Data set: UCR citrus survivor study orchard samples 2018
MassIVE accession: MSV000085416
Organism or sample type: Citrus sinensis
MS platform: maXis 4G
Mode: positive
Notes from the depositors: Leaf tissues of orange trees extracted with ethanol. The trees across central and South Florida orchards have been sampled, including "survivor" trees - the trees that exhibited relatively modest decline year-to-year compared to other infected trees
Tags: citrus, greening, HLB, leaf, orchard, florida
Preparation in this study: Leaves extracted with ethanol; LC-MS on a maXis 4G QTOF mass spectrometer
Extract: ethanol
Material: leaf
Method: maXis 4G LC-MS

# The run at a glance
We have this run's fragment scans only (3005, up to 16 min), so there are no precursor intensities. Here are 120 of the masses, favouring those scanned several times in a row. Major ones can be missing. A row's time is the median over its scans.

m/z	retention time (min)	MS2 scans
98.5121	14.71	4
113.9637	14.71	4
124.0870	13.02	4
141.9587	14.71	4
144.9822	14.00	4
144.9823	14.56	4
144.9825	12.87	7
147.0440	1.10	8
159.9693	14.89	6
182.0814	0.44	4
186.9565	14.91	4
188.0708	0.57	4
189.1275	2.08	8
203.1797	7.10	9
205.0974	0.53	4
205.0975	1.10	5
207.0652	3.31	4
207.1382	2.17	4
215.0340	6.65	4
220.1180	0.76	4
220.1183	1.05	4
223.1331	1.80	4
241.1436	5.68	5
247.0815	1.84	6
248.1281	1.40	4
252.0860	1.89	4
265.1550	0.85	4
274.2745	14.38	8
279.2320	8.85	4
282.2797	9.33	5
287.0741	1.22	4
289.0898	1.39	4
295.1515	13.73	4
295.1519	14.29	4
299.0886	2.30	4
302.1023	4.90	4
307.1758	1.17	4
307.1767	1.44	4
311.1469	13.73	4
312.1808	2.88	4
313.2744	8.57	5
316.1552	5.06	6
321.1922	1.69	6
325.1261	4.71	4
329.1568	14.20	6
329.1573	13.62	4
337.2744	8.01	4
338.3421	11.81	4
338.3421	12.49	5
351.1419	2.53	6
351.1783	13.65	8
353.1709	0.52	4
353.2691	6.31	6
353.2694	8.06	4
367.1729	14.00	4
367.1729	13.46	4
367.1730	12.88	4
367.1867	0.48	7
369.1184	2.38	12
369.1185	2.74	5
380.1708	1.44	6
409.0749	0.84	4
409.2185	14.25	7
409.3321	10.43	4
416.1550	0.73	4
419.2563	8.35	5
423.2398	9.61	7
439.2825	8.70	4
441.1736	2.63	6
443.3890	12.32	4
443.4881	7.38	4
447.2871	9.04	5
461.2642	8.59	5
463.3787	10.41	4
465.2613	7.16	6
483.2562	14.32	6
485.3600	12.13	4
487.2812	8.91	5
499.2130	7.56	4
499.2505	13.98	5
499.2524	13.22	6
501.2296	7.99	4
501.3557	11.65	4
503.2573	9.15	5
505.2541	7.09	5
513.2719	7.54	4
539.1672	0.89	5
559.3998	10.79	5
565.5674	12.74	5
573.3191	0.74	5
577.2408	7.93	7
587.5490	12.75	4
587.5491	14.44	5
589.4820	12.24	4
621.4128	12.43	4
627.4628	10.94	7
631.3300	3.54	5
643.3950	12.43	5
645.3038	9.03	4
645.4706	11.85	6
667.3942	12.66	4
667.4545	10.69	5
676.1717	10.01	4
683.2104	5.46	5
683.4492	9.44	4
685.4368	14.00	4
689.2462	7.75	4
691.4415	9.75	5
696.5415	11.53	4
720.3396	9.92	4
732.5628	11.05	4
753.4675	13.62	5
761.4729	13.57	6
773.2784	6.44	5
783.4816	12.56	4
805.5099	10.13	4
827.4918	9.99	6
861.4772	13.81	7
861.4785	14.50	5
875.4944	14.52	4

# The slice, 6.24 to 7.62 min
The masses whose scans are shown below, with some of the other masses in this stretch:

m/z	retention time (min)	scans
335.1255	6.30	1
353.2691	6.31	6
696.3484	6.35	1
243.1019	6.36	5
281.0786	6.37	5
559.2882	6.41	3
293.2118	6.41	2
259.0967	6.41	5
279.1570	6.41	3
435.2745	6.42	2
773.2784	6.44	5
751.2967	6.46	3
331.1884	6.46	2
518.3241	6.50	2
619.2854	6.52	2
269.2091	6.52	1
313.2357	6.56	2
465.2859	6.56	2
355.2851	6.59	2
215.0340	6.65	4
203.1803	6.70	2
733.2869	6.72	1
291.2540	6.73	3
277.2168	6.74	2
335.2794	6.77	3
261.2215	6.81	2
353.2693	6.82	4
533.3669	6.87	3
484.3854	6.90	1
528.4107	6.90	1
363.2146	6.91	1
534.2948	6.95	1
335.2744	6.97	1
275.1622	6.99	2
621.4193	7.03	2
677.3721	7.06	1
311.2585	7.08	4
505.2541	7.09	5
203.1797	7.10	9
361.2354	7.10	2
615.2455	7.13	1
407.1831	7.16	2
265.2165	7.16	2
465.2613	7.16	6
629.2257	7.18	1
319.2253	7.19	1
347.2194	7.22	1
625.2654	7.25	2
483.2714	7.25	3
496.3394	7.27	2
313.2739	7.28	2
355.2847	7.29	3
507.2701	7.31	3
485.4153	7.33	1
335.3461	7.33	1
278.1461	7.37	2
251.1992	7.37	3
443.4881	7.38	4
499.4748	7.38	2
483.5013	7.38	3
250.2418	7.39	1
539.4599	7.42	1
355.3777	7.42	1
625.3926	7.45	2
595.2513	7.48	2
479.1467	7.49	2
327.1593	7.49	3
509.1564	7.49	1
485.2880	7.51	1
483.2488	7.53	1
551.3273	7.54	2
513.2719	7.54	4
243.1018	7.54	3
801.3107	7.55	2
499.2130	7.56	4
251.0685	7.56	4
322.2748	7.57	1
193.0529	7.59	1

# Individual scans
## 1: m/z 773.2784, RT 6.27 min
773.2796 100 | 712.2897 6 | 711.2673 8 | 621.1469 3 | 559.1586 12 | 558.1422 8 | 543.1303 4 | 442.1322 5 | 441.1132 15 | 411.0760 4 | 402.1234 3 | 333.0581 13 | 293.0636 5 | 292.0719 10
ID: Fragments: 411.0760 C14H19O14+, 333.0581 C14H14NaO8+, 293.0636 C12H14NaO7+. Tentative composition C40H46NaO14+. Confidence 0.55.

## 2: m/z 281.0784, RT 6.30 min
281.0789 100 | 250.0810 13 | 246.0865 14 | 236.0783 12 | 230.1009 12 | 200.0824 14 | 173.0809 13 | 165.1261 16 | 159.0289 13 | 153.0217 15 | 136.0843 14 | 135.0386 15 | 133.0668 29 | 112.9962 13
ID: Tentative composition C15H14NaO4+. This scan alone may not settle the call.

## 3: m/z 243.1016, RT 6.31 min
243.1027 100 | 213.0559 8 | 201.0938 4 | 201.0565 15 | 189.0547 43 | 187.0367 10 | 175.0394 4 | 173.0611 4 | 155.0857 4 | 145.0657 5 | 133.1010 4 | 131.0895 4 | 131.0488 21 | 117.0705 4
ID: Losses from the precursor: C5H8 to 175.0394. Ion formula C15H15O3+; adduct and structure open. This scan alone may not settle the call. Confidence 0.97.
Structure candidates for C15H16O4 [M+H-H2O]+, most likely first:
Auraptenol, C=C(C)C(O)Cc1c(OC)ccc2ccc(=O)oc12 (19%)
something else (81%)

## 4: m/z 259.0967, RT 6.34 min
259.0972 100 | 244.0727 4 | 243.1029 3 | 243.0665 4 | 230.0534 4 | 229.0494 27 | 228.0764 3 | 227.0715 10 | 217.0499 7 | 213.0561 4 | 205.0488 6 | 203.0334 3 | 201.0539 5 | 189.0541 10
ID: Losses from the precursor: CH4O to 227.0715, C3H6 to 217.0499. C15H15O4+; most likely C15H14O4 as [M+H]+. No structure assigned. Confidence 0.90. Class: Coumarins and derivatives.
Structure candidates for C15H14O4 [M+H]+, most likely first:
Xanthoxyletin, COc1c2c(cc3oc(=O)ccc13)OC(C)(C)C=C2 (24%)
5-Methoxyseselin, COc1cc2c(c3oc(=O)ccc13)C=CC(C)(C)O2 (7%)
something else (69%)

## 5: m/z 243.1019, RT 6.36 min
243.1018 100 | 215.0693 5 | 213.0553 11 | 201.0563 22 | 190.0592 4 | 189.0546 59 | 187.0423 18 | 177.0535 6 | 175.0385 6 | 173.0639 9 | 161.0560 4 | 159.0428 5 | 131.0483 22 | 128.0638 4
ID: Losses from the precursor: C5H8 to 175.0385. Ion formula C15H15O3+; adduct and structure open. This scan alone may not settle the call. Confidence 0.97.
Structure candidates for C15H16O4 [M+H-H2O]+, most likely first:
Auraptenol, C=C(C)C(O)Cc1c(OC)ccc2ccc(=O)oc12 (19%)
something else (81%)

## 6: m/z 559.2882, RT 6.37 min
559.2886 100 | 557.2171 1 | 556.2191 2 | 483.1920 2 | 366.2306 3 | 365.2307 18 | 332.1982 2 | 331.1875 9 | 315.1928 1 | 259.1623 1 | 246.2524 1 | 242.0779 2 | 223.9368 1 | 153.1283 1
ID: Tentative composition C29H44NaO9+. This scan alone may not settle the call. Confidence 0.72.

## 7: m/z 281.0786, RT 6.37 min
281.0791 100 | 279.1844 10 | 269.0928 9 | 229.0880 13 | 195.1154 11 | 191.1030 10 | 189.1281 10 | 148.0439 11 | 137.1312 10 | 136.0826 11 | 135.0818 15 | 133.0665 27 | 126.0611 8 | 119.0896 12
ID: Tentative composition C15H14NaO4+. This scan alone may not settle the call.

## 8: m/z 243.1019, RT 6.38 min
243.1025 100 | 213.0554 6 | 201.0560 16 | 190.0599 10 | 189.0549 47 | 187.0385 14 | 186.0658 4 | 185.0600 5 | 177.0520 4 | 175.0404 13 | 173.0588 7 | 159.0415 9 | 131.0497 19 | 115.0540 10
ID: Losses from the precursor: C4H8 to 187.0385, C5H8 to 175.0404. Ion formula C15H15O3+; adduct and structure open. This scan alone may not settle the call. Confidence 0.97.
Structure candidates for C15H16O4 [M+H-H2O]+, most likely first:
Auraptenol, C=C(C)C(O)Cc1c(OC)ccc2ccc(=O)oc12 (19%)
something else (81%)

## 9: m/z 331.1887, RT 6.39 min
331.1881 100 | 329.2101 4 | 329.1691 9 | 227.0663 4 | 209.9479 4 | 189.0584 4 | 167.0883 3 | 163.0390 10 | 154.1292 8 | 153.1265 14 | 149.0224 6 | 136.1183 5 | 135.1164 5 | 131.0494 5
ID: Tentative composition C18H28NaO4+. This scan alone may not settle the call.

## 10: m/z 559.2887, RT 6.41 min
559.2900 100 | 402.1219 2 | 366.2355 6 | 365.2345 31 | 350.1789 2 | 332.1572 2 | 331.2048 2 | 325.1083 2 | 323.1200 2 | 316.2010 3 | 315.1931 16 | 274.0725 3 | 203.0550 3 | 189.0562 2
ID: Tentative composition C29H44NaO9+. This scan alone may not settle the call.

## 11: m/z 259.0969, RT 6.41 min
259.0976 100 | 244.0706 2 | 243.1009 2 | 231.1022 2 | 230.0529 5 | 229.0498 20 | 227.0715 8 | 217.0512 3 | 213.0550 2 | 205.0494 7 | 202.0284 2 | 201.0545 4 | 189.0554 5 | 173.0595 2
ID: Losses from the precursor: CH4O to 227.0715. C15H15O4+; most likely C15H14O4 as [M+H]+. No structure assigned. Confidence 0.90. Class: Coumarins and derivatives.
Structure candidates for C15H14O4 [M+H]+, most likely first:
Xanthoxyletin, COc1c2c(cc3oc(=O)ccc13)OC(C)(C)C=C2 (24%)
5-Methoxyseselin, COc1cc2c(c3oc(=O)ccc13)C=CC(C)(C)O2 (7%)
something else (69%)

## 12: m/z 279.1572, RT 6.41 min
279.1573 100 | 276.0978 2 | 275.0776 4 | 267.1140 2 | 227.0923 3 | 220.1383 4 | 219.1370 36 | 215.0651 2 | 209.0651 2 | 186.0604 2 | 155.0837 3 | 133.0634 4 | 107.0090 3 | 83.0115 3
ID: Losses from the precursor: C2H4O2 to 219.1370. C14H24NaO4+; most likely C14H24O4 as [M+Na]+. No structure assigned. This scan alone may not settle the call. Confidence 0.71.

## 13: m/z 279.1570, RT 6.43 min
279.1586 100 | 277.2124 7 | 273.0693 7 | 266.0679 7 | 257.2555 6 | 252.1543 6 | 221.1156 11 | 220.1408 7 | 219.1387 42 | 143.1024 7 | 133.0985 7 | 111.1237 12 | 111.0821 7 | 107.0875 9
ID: Losses from the precursor: C6H10O4 to 133.0985. No confident formula. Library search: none.

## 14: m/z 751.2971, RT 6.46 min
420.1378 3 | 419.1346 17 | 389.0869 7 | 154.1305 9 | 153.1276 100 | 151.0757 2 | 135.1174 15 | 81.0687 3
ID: Fragments with one fitting formula: 153.1276 C10H17O+, 135.1174 C10H15+. No confident formula. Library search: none.

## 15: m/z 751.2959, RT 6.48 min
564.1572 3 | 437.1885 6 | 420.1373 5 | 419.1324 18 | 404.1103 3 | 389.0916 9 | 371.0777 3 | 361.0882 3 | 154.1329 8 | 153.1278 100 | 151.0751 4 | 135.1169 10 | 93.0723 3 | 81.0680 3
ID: Fragments with one fitting formula: 153.1278 C10H17O+, 135.1169 C10H15+. No confident formula. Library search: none.

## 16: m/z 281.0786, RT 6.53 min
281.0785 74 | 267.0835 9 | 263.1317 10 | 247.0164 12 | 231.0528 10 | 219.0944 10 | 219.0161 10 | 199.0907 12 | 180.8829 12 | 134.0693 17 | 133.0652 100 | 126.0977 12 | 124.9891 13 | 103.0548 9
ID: Tentative composition C15H14NaO4+.

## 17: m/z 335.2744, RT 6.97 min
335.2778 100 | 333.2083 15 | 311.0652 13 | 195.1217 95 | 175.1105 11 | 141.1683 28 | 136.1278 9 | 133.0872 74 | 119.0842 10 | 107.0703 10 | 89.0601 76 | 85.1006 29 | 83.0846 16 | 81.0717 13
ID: Fragments with one fitting formula: 107.0703 C4H11O3+, 89.0601 C4H9O2+, 85.1006 C6H13+. Commonly read as 89.0601 (polyethylene glycol unit), though other structures fit. No confident formula. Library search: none.

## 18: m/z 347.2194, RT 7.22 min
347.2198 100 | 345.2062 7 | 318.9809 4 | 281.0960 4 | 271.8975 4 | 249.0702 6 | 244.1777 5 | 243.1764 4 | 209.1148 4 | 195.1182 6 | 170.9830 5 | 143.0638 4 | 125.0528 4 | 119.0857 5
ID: Fragments with one fitting formula: 119.0857 C9H11+. No confident formula. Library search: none.

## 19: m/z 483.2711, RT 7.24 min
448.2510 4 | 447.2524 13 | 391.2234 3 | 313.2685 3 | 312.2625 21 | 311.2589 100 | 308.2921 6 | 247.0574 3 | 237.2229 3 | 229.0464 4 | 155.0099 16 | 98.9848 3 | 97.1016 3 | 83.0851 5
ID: C22H44O9P+; most likely C22H43O9P as [M+H]+. No structure assigned. Confidence 0.97. Class: Glycerophospholipids.

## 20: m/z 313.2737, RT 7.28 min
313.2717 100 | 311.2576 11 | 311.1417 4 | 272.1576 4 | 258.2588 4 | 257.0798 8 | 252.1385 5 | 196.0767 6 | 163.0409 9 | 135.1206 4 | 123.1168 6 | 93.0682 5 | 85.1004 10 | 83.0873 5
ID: Fragments with one fitting formula: 123.1168 C9H15+. No confident formula. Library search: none.

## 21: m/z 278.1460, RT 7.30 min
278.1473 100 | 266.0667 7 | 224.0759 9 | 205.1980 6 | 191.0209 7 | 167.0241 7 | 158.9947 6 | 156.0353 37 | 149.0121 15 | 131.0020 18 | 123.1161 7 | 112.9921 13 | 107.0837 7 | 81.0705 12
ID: No confident formula. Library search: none.

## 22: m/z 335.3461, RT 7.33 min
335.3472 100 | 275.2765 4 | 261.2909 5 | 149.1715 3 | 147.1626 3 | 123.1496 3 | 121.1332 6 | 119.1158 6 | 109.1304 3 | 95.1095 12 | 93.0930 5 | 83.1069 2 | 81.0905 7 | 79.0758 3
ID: No confident formula. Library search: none.

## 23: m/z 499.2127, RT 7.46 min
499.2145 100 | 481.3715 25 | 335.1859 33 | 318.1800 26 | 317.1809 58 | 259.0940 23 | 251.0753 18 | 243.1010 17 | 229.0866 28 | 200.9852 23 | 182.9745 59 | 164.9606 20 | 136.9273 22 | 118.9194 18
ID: Tentative composition C23H37N2O6P2+. This scan alone may not settle the call.

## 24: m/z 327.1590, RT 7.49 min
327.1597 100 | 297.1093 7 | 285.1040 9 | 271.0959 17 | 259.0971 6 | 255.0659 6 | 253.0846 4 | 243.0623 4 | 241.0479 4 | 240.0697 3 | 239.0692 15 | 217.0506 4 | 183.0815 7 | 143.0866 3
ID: Losses from the precursor: C4H8 to 271.0959, C5H8 to 259.0971. Assigned ions: 271.0959 C16H15O4+, 259.0971 C15H15O4+, 255.0659 C15H11O4+. C20H23O4+; most likely C20H22O4 as [M+H]+. No structure assigned.

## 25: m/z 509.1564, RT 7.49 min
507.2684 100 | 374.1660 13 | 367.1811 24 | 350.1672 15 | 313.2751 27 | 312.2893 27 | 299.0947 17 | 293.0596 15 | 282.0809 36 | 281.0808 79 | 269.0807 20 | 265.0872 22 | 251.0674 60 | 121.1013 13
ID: Fragments with one fitting formula: 121.1013 C9H13+. No confident formula. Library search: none.

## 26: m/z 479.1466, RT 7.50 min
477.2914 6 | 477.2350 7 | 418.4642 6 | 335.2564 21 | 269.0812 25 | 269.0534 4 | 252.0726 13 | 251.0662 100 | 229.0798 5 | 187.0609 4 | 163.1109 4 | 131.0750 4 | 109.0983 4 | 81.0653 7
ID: Ion formula C28H24NaO6+; adduct and structure open. This scan alone may not settle the call.

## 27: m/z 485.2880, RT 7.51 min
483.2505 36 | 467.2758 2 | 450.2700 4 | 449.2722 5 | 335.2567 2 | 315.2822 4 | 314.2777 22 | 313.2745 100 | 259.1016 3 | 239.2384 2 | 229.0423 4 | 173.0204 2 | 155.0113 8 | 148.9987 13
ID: Peaks explained: 313.2745 C19H37O3+, 155.0113 C3H8O5P+. Likely the lipid LPG 16:0 (C22H45O9P, [M+H]+). Confidence 0.87.

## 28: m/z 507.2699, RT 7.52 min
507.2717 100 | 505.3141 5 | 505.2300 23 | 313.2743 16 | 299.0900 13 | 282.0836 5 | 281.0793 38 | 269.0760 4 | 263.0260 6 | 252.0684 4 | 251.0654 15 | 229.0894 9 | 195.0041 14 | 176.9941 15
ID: A weak lead: LPG 16:0, C22H45O9P, [M+Na]+. Confidence 0.58.

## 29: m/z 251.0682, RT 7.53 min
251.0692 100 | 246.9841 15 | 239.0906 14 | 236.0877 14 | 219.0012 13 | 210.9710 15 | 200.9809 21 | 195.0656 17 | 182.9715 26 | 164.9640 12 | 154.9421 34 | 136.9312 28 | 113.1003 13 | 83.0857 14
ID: Ion formula C14H12NaO3+; adduct and structure open. This ion alone may not settle the call. Some main peaks are unassigned, so the spectrum may be mixed.

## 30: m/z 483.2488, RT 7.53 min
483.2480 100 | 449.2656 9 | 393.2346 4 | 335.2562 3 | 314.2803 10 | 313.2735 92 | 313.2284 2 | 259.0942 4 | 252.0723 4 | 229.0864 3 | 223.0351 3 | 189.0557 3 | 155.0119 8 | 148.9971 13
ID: Tentative composition C23H41NaO7P+. This ion alone may not settle the call. Confidence 0.69.

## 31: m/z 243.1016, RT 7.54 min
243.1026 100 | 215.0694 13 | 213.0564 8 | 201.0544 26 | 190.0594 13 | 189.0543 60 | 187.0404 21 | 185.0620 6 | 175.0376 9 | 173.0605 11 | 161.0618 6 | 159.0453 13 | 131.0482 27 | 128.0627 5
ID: Losses from the precursor: C2H4 to 215.0694, C3H6 to 201.0544. Ion formula C15H15O3+; adduct and structure open. This scan alone may not settle the call. Confidence 0.97.
Structure candidates, most likely first:
Auraptenol, C=C(C)C(O)Cc1c(OC)ccc2ccc(=O)oc12 as [M+H-H2O]+ (28%)
Meranzin, COc1ccc2ccc(=O)oc2c1CC(O)C(C)(C)O as [M+H-2H2O]+ (5%)
something else (67%)

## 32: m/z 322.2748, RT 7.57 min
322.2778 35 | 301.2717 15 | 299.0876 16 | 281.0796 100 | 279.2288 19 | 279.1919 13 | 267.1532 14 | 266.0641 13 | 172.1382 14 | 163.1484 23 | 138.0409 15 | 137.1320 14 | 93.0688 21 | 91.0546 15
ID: Tentative composition C20H36NO2+. Some main peaks are unassigned, so the spectrum may be mixed.

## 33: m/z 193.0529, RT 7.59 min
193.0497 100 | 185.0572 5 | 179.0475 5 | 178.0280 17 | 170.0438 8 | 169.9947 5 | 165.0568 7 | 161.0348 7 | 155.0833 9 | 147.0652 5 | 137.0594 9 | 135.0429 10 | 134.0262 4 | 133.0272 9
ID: Losses from the precursor: CO to 165.0568. Fragments with one fitting formula: 147.0652 C6H11O4+. No confident formula. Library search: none.

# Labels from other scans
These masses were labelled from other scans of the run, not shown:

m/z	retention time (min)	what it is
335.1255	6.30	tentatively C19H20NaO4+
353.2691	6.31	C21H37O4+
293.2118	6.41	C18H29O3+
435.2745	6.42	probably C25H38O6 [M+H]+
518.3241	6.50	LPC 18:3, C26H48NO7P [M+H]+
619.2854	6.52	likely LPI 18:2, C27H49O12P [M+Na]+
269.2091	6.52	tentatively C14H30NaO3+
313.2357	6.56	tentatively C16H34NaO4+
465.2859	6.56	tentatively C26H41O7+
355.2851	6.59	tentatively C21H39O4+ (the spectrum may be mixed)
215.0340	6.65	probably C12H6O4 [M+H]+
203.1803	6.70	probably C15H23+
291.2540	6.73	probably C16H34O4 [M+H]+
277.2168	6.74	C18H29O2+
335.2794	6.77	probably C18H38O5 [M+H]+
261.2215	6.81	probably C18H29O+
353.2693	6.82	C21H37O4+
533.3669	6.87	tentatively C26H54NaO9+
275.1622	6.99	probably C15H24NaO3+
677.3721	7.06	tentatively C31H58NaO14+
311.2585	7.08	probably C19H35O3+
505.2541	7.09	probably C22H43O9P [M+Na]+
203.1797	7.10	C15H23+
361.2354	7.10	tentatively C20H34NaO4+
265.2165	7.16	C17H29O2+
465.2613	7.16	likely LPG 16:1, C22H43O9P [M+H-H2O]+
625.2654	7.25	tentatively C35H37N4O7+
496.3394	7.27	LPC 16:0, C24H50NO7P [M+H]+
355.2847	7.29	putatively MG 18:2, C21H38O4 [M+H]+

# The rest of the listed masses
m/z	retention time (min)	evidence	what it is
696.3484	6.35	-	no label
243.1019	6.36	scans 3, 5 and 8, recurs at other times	probably C15H15O3+ (perhaps background, or a peak's tail)
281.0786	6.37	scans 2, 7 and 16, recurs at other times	tentatively C15H14NaO4+ (perhaps background, or a peak's tail)
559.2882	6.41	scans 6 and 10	tentatively C29H44NaO9+
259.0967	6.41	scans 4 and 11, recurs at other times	probably C15H14O4 [M+H]+ (perhaps background, or a peak's tail)
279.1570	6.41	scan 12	probably C14H24O4 [M+Na]+
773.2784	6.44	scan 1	tentatively C40H46NaO14+
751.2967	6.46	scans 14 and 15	no label
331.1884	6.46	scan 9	tentatively C18H28NaO4+
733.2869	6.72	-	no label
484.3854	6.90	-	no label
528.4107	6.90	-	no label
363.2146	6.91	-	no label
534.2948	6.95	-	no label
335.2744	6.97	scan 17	no label
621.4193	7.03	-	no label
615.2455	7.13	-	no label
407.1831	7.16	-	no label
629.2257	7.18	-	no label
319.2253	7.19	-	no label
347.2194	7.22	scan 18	no label
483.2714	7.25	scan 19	probably C22H43O9P [M+H]+
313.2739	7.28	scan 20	no label
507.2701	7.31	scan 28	tentatively LPG 16:0, C22H45O9P [M+Na]+
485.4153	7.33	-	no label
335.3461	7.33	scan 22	no label
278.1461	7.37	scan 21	no label
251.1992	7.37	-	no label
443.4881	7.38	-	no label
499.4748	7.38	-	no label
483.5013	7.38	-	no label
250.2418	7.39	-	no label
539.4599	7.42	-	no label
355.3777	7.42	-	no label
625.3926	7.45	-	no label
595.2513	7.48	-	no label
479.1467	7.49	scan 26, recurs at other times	probably C28H24NaO6+ (perhaps background, or a peak's tail)
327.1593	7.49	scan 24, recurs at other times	probably C20H22O4 [M+H]+ (perhaps background, or a peak's tail)
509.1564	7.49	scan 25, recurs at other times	no label (perhaps background, or a peak's tail)
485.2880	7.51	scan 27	likely LPG 16:0, C22H45O9P [M+H]+
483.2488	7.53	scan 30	tentatively C23H41NaO7P+
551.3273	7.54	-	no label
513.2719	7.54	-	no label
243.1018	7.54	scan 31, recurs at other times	probably C15H15O3+ (perhaps background, or a peak's tail)
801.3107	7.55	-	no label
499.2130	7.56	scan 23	tentatively C23H37N2O6P2+
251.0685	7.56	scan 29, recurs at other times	probably C14H12NaO3+ (the spectrum may be mixed) (perhaps background, or a peak's tail)
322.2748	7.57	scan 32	tentatively C20H36NO2+ (the spectrum may be mixed)
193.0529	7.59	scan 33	no label